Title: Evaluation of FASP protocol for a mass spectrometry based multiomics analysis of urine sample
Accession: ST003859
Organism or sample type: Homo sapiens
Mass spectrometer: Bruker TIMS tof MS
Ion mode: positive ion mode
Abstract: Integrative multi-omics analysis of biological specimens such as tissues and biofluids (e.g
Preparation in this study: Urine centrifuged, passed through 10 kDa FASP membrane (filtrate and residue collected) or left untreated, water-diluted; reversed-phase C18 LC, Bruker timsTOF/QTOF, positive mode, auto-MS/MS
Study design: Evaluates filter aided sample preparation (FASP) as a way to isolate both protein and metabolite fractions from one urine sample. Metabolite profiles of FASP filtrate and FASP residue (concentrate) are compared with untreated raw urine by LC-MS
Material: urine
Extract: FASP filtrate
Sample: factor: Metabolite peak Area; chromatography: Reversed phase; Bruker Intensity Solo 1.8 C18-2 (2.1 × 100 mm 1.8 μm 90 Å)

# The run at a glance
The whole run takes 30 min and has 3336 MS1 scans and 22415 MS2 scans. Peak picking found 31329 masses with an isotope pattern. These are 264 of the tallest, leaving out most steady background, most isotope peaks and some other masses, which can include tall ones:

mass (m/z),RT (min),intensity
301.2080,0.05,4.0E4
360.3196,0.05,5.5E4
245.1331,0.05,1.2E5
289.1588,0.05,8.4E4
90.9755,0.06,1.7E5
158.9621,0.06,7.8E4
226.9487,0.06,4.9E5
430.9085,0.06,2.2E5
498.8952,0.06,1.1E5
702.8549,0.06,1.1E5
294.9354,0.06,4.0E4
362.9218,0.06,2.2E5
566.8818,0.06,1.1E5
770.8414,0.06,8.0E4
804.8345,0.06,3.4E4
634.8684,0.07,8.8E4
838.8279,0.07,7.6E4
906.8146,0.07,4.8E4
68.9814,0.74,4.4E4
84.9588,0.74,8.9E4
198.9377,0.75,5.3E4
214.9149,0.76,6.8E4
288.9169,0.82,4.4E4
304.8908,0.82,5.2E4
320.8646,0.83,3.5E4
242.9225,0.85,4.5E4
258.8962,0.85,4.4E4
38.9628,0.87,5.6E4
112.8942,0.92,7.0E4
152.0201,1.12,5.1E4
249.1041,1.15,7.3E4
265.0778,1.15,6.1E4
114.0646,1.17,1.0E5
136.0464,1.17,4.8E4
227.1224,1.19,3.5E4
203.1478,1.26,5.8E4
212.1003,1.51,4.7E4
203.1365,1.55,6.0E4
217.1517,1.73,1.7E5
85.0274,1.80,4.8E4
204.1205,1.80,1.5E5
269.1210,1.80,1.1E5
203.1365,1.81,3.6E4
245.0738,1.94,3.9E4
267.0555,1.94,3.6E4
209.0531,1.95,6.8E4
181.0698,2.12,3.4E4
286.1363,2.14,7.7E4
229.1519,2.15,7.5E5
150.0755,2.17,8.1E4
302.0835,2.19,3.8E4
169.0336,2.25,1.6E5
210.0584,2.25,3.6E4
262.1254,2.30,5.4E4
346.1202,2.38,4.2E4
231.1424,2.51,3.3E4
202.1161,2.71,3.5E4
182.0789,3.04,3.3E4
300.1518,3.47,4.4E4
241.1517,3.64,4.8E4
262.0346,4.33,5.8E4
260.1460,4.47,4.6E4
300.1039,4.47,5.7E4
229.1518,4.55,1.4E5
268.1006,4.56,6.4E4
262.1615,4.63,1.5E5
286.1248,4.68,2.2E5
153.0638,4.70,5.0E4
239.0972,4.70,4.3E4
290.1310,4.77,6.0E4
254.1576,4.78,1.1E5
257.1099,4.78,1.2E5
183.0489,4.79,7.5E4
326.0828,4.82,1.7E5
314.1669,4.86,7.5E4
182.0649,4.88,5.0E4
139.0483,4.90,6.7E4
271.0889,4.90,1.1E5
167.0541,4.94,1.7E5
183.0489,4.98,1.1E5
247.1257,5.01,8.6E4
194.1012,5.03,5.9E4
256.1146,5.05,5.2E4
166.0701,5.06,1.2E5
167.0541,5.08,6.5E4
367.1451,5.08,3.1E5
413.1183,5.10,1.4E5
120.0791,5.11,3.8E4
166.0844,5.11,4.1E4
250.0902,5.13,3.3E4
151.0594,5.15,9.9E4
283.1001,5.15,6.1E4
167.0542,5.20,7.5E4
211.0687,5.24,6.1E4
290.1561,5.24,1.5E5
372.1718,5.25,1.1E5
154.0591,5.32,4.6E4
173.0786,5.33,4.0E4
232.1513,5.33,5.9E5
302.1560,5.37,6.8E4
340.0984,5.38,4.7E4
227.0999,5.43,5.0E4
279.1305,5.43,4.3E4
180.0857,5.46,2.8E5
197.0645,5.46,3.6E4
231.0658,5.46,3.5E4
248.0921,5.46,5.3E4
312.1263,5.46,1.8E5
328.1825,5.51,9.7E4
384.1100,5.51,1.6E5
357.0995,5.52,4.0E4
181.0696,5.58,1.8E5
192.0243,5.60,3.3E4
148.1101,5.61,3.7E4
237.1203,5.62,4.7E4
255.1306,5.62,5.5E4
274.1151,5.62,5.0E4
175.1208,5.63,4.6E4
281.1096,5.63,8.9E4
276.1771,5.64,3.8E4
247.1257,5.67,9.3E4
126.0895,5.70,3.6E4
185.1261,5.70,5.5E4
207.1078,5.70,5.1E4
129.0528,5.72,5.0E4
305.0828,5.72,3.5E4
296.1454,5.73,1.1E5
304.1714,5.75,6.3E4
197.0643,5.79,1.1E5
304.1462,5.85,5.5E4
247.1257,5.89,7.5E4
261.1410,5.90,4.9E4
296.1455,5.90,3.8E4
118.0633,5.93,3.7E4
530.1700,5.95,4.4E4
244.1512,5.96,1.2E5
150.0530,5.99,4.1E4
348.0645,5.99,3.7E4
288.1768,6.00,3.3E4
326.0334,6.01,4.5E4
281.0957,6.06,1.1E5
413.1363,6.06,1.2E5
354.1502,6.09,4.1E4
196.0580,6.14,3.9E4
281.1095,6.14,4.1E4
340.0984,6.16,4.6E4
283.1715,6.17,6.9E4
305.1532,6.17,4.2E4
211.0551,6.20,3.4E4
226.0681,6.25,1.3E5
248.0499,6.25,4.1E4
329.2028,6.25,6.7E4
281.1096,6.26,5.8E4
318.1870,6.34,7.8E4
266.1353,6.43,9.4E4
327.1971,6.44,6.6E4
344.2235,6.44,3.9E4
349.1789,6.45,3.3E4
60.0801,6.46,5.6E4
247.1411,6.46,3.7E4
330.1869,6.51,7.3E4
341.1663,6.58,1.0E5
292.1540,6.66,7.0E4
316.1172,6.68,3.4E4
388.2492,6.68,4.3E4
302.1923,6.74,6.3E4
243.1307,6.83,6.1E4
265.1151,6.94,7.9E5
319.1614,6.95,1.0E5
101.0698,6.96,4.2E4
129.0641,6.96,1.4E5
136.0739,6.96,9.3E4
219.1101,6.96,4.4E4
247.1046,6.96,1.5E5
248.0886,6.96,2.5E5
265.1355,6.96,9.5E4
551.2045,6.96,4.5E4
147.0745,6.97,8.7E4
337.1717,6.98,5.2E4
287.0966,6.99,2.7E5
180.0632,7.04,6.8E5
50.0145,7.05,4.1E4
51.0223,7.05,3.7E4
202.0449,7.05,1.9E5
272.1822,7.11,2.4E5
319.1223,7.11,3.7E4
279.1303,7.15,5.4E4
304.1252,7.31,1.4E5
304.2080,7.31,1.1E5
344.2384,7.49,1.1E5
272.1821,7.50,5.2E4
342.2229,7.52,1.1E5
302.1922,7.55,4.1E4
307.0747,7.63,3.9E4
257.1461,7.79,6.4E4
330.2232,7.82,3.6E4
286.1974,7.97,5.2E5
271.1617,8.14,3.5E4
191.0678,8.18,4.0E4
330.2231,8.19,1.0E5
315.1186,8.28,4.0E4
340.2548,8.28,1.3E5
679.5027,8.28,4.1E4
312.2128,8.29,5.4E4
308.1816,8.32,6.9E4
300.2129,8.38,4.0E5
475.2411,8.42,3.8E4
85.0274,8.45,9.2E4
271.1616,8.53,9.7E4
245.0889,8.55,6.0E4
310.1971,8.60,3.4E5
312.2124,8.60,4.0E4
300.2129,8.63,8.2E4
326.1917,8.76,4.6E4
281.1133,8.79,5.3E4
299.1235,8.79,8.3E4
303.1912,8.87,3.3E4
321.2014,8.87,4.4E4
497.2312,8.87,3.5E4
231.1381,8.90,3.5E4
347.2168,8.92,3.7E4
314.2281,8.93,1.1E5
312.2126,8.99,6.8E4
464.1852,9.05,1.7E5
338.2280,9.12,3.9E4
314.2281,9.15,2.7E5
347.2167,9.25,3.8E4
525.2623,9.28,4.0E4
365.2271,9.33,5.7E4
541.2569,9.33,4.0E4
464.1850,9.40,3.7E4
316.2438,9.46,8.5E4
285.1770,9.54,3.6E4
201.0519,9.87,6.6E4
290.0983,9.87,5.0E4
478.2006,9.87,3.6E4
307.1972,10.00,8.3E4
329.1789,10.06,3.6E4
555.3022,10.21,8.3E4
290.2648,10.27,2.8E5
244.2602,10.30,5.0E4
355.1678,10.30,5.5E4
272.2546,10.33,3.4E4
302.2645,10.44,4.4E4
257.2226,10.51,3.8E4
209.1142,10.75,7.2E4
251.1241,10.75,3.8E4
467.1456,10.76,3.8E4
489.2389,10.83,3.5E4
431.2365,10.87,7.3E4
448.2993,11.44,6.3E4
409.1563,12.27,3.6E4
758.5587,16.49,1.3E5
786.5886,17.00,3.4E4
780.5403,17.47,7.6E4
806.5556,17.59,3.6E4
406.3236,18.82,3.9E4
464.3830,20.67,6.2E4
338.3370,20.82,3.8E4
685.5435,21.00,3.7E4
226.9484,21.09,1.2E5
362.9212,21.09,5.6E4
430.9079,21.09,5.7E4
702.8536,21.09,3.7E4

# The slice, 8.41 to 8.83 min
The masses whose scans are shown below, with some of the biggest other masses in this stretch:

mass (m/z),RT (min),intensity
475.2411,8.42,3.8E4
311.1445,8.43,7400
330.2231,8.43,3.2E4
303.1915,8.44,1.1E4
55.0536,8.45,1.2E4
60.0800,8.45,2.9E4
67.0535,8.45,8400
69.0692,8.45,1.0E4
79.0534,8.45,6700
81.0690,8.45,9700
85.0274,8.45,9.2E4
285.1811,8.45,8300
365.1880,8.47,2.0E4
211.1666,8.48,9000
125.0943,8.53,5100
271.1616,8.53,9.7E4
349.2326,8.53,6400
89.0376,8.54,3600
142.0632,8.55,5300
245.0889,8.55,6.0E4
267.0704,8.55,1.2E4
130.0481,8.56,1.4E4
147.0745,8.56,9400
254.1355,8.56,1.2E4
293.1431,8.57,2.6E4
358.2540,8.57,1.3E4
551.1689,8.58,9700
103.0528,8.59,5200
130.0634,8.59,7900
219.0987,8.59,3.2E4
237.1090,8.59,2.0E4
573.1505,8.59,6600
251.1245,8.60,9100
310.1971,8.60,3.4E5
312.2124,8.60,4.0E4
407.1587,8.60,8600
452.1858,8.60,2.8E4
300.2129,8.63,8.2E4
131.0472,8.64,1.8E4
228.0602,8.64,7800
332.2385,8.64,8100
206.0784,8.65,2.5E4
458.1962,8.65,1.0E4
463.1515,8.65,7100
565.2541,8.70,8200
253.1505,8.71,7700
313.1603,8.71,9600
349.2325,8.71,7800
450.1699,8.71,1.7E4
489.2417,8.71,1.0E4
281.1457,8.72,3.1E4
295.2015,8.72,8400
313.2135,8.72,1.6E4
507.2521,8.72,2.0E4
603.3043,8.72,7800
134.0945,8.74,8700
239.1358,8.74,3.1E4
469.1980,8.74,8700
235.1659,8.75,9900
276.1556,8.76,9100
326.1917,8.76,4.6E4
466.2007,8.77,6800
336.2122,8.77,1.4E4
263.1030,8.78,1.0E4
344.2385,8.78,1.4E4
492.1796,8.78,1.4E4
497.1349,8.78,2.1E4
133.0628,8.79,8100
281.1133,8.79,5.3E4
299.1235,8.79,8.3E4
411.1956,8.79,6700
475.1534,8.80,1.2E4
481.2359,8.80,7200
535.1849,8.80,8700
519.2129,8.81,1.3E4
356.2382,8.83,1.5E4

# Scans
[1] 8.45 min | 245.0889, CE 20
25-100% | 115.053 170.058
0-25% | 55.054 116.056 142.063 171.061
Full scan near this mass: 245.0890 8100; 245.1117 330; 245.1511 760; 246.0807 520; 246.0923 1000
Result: Likely formula C13H12N2O3 ([M+H]+, ion C13H13N2O3+). Estimated probability 0.96.
Peaks:
55.054: C4H7+
115.053: C9H7+
142.063: C10H8N+
170.058: C11H8NO+ loss of C2H5NO2

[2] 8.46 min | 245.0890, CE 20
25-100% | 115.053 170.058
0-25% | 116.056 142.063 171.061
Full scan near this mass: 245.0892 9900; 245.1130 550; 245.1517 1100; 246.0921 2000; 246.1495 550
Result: Likely formula C13H12N2O3 ([M+H]+, ion C13H13N2O3+). Estimated probability 0.99.
Peaks:
115.053: C9H7+
142.063: C10H8N+
170.058: C11H8NO+ loss of C2H5NO2

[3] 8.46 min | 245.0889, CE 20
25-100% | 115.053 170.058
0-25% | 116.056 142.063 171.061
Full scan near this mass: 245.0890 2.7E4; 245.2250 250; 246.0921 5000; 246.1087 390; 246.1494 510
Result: Likely formula C13H12N2O3 ([M+H]+, ion C13H13N2O3+). Estimated probability 0.99.
Peaks:
115.053: C9H7+
142.063: C10H8N+
170.058: C11H8NO+ loss of C2H5NO2

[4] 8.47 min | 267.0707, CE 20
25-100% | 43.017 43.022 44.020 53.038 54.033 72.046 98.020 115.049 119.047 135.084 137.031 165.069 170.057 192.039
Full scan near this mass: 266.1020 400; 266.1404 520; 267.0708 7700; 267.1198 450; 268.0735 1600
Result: Elutes with scan 1, and the two masses fit one molecule, C13H12N2O3, as [M+H]+ there and [M+Na]+ here. The ion is then C13H12N2NaO3+.
Peaks:
43.017: C2H3O+
53.038: C4H5+
72.046: C3H6NO+
98.020: C2H5NNaO2+
137.031: C4H6N2NaO2+
170.057: C9H9NNaO+ loss of C4H3NO2
192.039: C11H7NNaO+ loss of C2H5NO2

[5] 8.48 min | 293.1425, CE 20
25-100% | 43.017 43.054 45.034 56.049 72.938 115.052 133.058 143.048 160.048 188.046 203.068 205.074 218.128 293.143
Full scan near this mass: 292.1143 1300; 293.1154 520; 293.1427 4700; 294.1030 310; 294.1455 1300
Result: A weak lead: FA 8:1 amide of glutamine, C13H22N2O4, [M+Na]+. This ion alone may not settle the call. Estimated probability 0.50.
Peaks:
43.017: C2H3O+
43.054: C3H7+
45.034: C2H5O+
56.049: C3H6N+
133.058: C4H9N2O3+
143.048: C10H7O+
203.068: C10H12NaO3+ loss of C3H10N2O
293.143: C13H22N2NaO4+ (precursor)

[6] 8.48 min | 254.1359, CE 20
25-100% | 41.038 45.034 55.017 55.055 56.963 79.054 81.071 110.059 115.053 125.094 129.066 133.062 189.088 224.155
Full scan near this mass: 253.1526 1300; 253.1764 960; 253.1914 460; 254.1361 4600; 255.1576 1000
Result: Composition C13H20NO4+; not identified further. This ion alone may not settle the call. Estimated probability 0.97.
Peaks:
41.038: C3H5+
45.034: C2H5O+
55.017: C3H3O+
55.055: C4H7+
79.054: C6H7+
81.071: C6H9+
110.059: C6H8NO+
115.053: C9H7+
125.094: C8H13O+
133.062: C9H9O+

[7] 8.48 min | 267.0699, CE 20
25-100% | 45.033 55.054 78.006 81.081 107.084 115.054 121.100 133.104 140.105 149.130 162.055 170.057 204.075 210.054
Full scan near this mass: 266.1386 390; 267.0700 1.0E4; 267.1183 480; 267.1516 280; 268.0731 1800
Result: Comes out with scan 1, and the two masses fit one molecule, C13H12N2O3, as [M+H]+ there and [M+Na]+ here. The ion is then C13H12N2NaO3+.
Peaks:
45.033: C2H5O+
55.054: C4H7+
115.054: C9H7+
162.055: C9H8NO2+
210.054: C13H8NO2+

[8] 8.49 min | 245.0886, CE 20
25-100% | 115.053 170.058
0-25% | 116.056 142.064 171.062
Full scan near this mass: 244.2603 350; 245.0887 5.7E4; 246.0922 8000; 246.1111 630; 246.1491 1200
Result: Likely formula C13H12N2O3 ([M+H]+, ion C13H13N2O3+). Estimated probability 1.00. Class: Carboxylic acids and derivatives.
Peaks:
115.053: C9H7+
142.064: C10H8N+
170.058: C11H8NO+ loss of C2H5NO2

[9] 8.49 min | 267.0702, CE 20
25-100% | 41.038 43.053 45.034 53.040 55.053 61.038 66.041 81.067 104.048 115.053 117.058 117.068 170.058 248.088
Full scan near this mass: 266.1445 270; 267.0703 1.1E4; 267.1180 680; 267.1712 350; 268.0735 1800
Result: Appears at about the same time as scan 1, and the two masses fit one molecule, C13H12N2O3, as [M+H]+ there and [M+Na]+ here. That would make the ion C13H12N2NaO3+.
Peaks:
41.038: C3H5+
43.053: C3H7+
45.034: C2H5O+
53.040: C4H5+
55.053: C4H7+

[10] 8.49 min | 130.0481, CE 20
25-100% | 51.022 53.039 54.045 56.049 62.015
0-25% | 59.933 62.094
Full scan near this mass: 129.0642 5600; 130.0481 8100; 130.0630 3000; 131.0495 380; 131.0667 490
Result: Composition C5H8NO3+; not identified further. May be an in-source fragment. Estimated probability 0.99.
Peaks:
51.022: C4H3+ loss of CH5NO3
53.039: C4H5+ loss of CH3NO3
56.049: C3H6N+ loss of C2H2O3

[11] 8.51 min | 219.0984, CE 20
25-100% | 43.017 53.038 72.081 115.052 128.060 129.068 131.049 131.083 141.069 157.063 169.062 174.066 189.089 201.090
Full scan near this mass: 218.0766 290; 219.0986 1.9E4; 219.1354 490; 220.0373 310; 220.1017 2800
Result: Likely formula C13H14O3 ([M+H]+, ion C13H15O3+). This scan alone may not settle the call. Estimated probability 0.77.
Peaks:
43.017: C2H3O+
53.038: C4H5+
115.052: C9H7+
129.068: C10H9+ loss of C3H6O3
131.049: C9H7O+ loss of C4H8O2
131.083: C10H11+ loss of C3H4O3
141.069: C11H9+ loss of C2H6O3
157.063: C11H9O+ loss of C2H6O2
189.089: C12H13O2+ loss of CH2O
201.090: C13H13O2+ loss of H2O

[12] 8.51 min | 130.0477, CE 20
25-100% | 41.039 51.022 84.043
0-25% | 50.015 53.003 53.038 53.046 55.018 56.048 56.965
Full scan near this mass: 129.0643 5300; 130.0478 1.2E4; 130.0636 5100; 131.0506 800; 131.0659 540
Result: Composition C5H8NO3+; not identified further. May be an in-source fragment. Estimated probability 1.00.
Peaks:
41.039: C3H5+ loss of C2H3NO3
51.022: C4H3+ loss of CH5NO3
53.003: C3HO+ loss of C2H7NO2
53.038: C4H5+ loss of CH3NO3
55.018: C3H3O+ loss of C2H5NO2
56.048: C3H6N+ loss of C2H2O3
84.043: C4H6NO+ loss of CH2O2

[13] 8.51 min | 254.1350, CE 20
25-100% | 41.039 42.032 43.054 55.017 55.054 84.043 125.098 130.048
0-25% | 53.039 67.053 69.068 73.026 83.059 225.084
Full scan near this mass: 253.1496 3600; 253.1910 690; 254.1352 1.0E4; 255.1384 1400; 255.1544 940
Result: Ion formula probably C13H20NO4+. This scan alone may not settle the call. Estimated probability 0.79.
Peaks:
41.039: C3H5+
42.032: C2H4N+
43.054: C3H7+
53.039: C4H5+
55.017: C3H3O+
55.054: C4H7+
67.053: C5H7+
69.068: C5H9+
84.043: C4H6NO+
130.048: C5H8NO3+

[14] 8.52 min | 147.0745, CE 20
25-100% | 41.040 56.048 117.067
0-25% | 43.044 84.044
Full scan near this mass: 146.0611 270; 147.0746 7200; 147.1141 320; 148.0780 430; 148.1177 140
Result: Likely formula C5H10N2O3 ([M+H]+, ion C5H11N2O3+). Estimated probability 0.83.
Peaks:
41.040: C3H5+
56.048: C3H6N+ loss of C2H5NO3
84.044: C4H6NO+ loss of CH5NO2
117.067: C4H9N2O2+ loss of CH2O
Candidates for C5H10N2O3 [M+H]+, with the chance of each:
Glutamine, NC(=O)CCC(N)C(=O)O (0.41)
not listed (0.59)

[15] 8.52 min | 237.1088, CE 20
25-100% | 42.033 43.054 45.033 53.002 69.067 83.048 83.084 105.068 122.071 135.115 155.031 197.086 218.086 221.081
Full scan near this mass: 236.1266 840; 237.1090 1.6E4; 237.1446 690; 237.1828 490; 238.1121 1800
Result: Precursor loses C5H8O4 to 105.068. Small ions: 83.084 C6H11+, 45.033 C2H5O+, 43.054 C3H7+, 42.033 C2H4N+. No confident formula. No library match.

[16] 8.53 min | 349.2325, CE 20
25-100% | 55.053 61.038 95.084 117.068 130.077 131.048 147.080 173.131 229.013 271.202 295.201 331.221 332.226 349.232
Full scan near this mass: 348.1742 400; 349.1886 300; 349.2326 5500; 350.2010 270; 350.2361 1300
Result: Composition C21H33O4+; not identified further. This scan alone may not settle the call. Estimated probability 0.97.
Peaks:
55.053: C4H7+
95.084: C7H11+
117.068: C9H9+
131.048: C9H7O+
147.080: C10H11O+
173.131: C13H17+
271.202: C19H27O+ loss of C2H6O3
295.201: C21H27O+ loss of 3 H2O
331.221: C21H31O3+ loss of H2O
349.232: C21H33O4+ (precursor)
Candidates for C21H32O4 [M+H]+, with the chance of each:
CC(=O)C1(O)CCC2C3CCC4CC(O)CCC4(C)C3C(=O)CC21C (0.28)
Alfadolone, CC12CC(=O)C3C(CCC4CC(O)CCC43C)C1CCC2C(=O)CO (0.25)
5beta-dihydrocorticosterone, CC12CC(O)C3C(CCC4CC(=O)CCC43C)C1CCC2C(=O)CO (0.09)
not listed (0.38)

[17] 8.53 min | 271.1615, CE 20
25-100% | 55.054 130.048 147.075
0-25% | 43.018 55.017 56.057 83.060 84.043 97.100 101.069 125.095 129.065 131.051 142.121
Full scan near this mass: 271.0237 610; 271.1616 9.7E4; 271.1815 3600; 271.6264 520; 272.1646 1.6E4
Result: A weak lead: FA 8:1 amide of glutamine, C13H22N2O4, [M+H]+. Estimated probability 0.54.
Peaks:
43.018: C2H3O+
55.017: C3H3O+
55.054: C4H7+
83.060: C4H7N2+
84.043: C4H6NO+
97.100: C7H13+
101.069: C4H9N2O+
125.095: C8H13O+
129.065: C5H9N2O2+
130.048: C5H8NO3+
142.121: C8H16NO+
147.075: C5H11N2O3+

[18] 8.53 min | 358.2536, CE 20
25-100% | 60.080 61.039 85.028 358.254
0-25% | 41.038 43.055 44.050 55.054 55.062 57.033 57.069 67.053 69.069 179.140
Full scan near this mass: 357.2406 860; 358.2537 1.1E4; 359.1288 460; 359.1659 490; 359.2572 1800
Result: A weak lead: CAR 12:1;O, C19H35NO5, [M+H]+. This scan alone may not settle the call. Estimated probability 0.53.
Peaks:
41.038: C3H5+
43.055: C3H7+
44.050: C2H6N+
55.054: C4H7+
57.033: C3H5O+
57.069: C4H9+
60.080: C3H10N+
67.053: C5H7+
69.069: C5H9+
85.028: C4H5O2+
358.254: C19H36NO5+ (precursor)

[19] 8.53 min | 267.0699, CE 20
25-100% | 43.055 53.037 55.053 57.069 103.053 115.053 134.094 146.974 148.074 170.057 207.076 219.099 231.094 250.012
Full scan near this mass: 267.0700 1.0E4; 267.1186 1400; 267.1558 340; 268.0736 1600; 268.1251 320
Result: Appears at about the same time as scan 1, and the two masses fit one molecule, C13H12N2O3, as [M+H]+ there and [M+Na]+ here. That would make the ion C13H12N2NaO3+.
Peaks:
43.055: C3H7+
55.053: C4H7+
170.057: C9H9NNaO+ loss of C4H3NO2

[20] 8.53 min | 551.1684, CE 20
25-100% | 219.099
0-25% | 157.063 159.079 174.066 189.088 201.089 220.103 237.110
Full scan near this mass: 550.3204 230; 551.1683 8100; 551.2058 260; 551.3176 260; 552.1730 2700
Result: Formula candidates: C21H31N2O15+ 0.20. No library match.

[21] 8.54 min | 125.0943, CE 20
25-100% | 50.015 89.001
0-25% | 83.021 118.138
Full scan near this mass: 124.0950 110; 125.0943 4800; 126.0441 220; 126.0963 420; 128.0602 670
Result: Elutes with scan 17, whose fragments include this mass, so it may be a piece formed before the scan. Without that clue: Ion formula probably C8H13O+. This scan alone may not settle the call. Some main peaks are unassigned, so the spectrum may be mixed.

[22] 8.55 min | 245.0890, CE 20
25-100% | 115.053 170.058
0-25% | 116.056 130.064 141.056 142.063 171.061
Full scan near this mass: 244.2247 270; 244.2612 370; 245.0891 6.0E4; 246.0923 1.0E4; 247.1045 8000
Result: Likely formula C13H12N2O3 ([M+H]+, ion C13H13N2O3+). Estimated probability 0.99.
Peaks:
115.053: C9H7+
130.064: C9H8N+
141.056: C7H9O3+
142.063: C10H8N+
170.058: C11H8NO+ loss of C2H5NO2

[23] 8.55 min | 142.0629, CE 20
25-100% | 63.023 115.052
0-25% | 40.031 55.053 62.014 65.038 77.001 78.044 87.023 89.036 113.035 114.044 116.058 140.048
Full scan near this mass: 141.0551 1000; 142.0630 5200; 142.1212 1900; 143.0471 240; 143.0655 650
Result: Comes out with scan 3, whose fragments include this mass, so it may be a piece broken off in the ion source. Without that clue: Ion formula probably C10H8N+. This scan alone may not settle the call. Estimated probability 0.73.
Peaks:
63.023: C5H3+ loss of C5H5N
65.038: C5H5+ loss of C5H3N
115.052: C9H7+ loss of HCN

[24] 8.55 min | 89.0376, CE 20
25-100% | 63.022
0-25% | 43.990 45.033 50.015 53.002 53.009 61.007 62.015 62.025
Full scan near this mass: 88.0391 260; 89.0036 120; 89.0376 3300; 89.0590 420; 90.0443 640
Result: Precursor loses C2H4 to 61.007. Formula candidates: C7H5+ 0.86. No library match.

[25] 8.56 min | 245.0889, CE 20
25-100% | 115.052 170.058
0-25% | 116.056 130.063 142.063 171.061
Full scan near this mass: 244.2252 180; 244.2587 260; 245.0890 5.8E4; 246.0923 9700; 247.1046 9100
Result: Likely formula C13H12N2O3 ([M+H]+, ion C13H13N2O3+). Estimated probability 0.99.
Peaks:
115.052: C9H7+
130.063: C9H8N+
142.063: C10H8N+
170.058: C11H8NO+ loss of C2H5NO2

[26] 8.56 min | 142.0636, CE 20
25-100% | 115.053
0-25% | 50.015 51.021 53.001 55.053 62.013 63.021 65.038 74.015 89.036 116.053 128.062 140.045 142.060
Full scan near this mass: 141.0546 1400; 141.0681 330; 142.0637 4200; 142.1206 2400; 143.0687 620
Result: Appears at about the same time as scan 3, whose fragments include this mass, so it may be a piece formed before the scan. Going by this scan only: Ion formula probably C10H8N+. Estimated probability 0.75.
Peaks:
51.021: C4H3+ loss of C6H5N
63.021: C5H3+ loss of C5H5N
65.038: C5H5+ loss of C5H3N
89.036: C7H5+ loss of C3H3N
115.053: C9H7+ loss of HCN

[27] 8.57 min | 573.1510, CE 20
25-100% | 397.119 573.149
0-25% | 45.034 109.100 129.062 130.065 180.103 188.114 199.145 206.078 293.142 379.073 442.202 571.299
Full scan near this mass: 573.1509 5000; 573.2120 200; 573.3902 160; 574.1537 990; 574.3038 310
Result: Precursor loses C6H8O6 to 397.119. Small ions: 45.034 C2H5O+. No confident formula. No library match.

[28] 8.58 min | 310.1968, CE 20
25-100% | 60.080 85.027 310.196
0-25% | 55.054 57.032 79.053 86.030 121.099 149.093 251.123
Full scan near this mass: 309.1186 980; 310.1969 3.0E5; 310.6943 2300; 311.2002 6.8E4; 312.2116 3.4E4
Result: A weak lead: CAR 10:3, C17H27NO4, [M+H]+. Estimated probability 0.56.
Peaks:
55.054: C4H7+
57.032: C3H5O+
60.080: C3H10N+
79.053: C6H7+
85.027: C4H5O2+
121.099: C9H13+
310.196: C17H28NO4+ (precursor)

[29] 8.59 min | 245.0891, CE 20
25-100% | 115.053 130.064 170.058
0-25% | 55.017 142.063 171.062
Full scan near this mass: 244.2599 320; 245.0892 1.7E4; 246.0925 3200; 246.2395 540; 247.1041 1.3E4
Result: Likely formula C13H12N2O3 ([M+H]+, ion C13H13N2O3+). Estimated probability 0.96. Class: Carboxylic acids and derivatives.
Peaks:
55.017: C3H3O+
115.053: C9H7+
130.064: C9H8N+
170.058: C11H8NO+ loss of C2H5NO2

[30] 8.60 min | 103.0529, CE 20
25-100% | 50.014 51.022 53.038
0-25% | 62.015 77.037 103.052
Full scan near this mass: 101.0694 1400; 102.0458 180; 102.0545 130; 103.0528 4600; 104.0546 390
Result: Ion formula probably C8H7+. Estimated probability 0.68.
Peaks:
51.022: C4H3+ loss of C4H4
53.038: C4H5+ loss of C4H2
77.037: C6H5+ loss of C2H2
103.052: C8H7+ (precursor)

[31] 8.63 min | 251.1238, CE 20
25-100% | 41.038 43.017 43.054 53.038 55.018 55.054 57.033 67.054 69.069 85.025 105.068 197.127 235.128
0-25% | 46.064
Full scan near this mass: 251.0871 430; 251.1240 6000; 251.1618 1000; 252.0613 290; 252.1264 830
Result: Precursor loses C6H10O4 to 105.068. Small ions: 69.069 C5H9+, 57.033 C3H5O+, 55.054 C4H7+, 55.018 C3H3O+, 46.064 C2H8N+, 43.054 C3H7+, 43.017 C2H3O+, 41.038 C3H5+. No confident formula. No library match.

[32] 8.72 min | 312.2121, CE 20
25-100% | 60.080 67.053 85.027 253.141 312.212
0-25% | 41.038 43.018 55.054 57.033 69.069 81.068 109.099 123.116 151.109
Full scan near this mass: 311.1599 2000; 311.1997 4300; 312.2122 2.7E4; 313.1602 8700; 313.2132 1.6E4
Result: Precursor loses C3H9N to 253.141. Small ions: 69.069 C5H9+, 60.080 C3H10N+, 57.033 C3H5O+, 55.054 C4H7+, 43.018 C2H3O+, 41.038 C3H5+. No confident formula. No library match.

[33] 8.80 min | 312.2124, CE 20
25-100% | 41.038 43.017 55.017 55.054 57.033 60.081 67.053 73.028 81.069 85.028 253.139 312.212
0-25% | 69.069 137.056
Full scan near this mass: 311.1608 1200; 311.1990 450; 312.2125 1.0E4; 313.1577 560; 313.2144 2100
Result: Composition C17H30NO4+; not identified further. This scan alone may not settle the call. Estimated probability 0.96.
Peaks:
41.038: C3H5+
43.017: C2H3O+
55.017: C3H3O+
55.054: C4H7+
57.033: C3H5O+
60.081: C3H10N+
67.053: C5H7+
69.069: C5H9+
73.028: C3H5O2+
81.069: C6H9+
85.028: C4H5O2+
312.212: C17H30NO4+ (precursor)

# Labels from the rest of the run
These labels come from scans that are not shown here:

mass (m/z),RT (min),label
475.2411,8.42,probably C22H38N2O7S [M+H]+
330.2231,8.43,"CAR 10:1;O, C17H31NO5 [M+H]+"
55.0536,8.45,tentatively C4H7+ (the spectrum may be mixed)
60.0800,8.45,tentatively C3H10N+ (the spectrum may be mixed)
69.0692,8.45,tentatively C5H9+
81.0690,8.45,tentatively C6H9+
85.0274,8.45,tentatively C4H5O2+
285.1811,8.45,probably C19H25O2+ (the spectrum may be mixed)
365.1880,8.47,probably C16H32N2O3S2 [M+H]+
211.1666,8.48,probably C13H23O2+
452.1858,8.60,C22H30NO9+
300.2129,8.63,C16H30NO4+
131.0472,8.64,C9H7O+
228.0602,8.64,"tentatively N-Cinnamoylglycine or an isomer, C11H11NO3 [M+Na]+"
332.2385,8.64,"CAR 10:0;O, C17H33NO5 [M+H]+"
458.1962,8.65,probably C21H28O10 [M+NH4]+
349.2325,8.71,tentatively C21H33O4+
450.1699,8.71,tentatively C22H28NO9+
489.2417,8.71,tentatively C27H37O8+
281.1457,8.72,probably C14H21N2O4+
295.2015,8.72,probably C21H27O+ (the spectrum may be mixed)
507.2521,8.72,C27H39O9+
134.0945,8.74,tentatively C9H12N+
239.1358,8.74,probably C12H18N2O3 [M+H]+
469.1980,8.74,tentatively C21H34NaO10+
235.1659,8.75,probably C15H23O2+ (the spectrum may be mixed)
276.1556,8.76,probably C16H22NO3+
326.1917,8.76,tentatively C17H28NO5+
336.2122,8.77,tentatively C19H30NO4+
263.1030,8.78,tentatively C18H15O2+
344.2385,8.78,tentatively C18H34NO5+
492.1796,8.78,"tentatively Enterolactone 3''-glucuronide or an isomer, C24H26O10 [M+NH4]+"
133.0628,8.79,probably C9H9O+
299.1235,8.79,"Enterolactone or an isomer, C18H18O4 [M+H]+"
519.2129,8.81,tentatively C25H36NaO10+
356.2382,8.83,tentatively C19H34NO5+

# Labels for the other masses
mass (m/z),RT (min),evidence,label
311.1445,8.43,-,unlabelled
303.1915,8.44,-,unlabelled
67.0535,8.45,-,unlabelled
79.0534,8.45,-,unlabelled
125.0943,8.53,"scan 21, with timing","C8H13O+, probably an in-source fragment of the molecule that gives 271.1616 (tentatively FA 8:1 amide of glutamine)"
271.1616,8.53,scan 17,"tentatively FA 8:1 amide of glutamine, C13H22N2O4 [M+H]+"
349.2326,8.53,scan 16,probably C21H33O4+
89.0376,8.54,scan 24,unlabelled
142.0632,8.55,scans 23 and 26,tentatively C10H8N+
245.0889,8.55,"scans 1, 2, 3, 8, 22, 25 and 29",probably C13H12N2O3 [M+H]+
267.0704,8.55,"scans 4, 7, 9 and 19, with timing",probably [M+Na]+ of the molecule that gives 245.0889 (C13H12N2O3)
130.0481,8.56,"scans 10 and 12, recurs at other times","C5H8NO3+ (perhaps background, or a peak's tail)"
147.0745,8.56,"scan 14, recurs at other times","probably C5H10N2O3 [M+H]+ (perhaps background, or a peak's tail)"
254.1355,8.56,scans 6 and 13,probably C13H20NO4+
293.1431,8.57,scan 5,"tentatively FA 8:1 amide of glutamine, C13H22N2O4 [M+Na]+"
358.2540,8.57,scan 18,"tentatively CAR 12:1;O, C19H35NO5 [M+H]+"
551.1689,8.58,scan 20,unlabelled
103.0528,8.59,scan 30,tentatively C8H7+
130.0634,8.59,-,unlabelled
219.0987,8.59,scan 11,probably C13H14O3 [M+H]+
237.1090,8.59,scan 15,unlabelled
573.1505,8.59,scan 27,unlabelled
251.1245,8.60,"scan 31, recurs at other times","unlabelled (perhaps background, or a peak's tail)"
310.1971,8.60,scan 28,"tentatively CAR 10:3, C17H27NO4 [M+H]+"
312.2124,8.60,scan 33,probably C17H30NO4+
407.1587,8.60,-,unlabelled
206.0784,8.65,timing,probably [M+H]+ of the molecule that gives 228.0602 (tentatively N-Cinnamoylglycine or an isomer)
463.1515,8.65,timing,probably [M+Na]+ of the molecule that gives 458.1962 (C21H28O10)
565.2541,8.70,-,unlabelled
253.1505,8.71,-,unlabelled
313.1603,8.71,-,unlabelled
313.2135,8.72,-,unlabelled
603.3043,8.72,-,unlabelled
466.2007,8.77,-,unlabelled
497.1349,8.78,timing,probably [M+Na]+ of the molecule that gives 492.1796 (tentatively Enterolactone 3''-glucuronide or an isomer)
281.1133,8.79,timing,probably [M+H-H2O]+ of the molecule that gives 299.1235 (Enterolactone or an isomer)
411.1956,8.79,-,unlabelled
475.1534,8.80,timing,probably [M+H]+ of the molecule that gives 492.1796 (tentatively Enterolactone 3''-glucuronide or an isomer)
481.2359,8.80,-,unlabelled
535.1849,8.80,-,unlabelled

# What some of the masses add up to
- At 8.53 min, 2 masses probably come from one molecule, tentatively FA 8:1 amide of glutamine (C13H22N2O4): 271.1616 [M+H]+ and 125.0943 fragment.
- At 8.55 min, 2 masses probably come from one molecule, C13H12N2O3: 245.0889 [M+H]+ and 267.0704 [M+Na]+.
- At 8.64 min, 2 masses probably come from one molecule, tentatively N-Cinnamoylglycine or an isomer (C11H11NO3): 228.0602 [M+Na]+ and 206.0784 [M+H]+.
- At 8.65 min, 2 masses probably come from one molecule, C21H28O10: 458.1962 [M+NH4]+ and 463.1515 [M+Na]+.
- At 8.78 min, 3 masses probably come from one molecule, tentatively Enterolactone 3''-glucuronide or an isomer (C24H26O10): 492.1796 [M+NH4]+, 475.1534 [M+H]+ and 497.1349 [M+Na]+.
- At 8.79 min, 2 masses probably come from one molecule, Enterolactone or an isomer (C18H18O4): 299.1235 [M+H]+ and 281.1133 [M+H-H2O]+.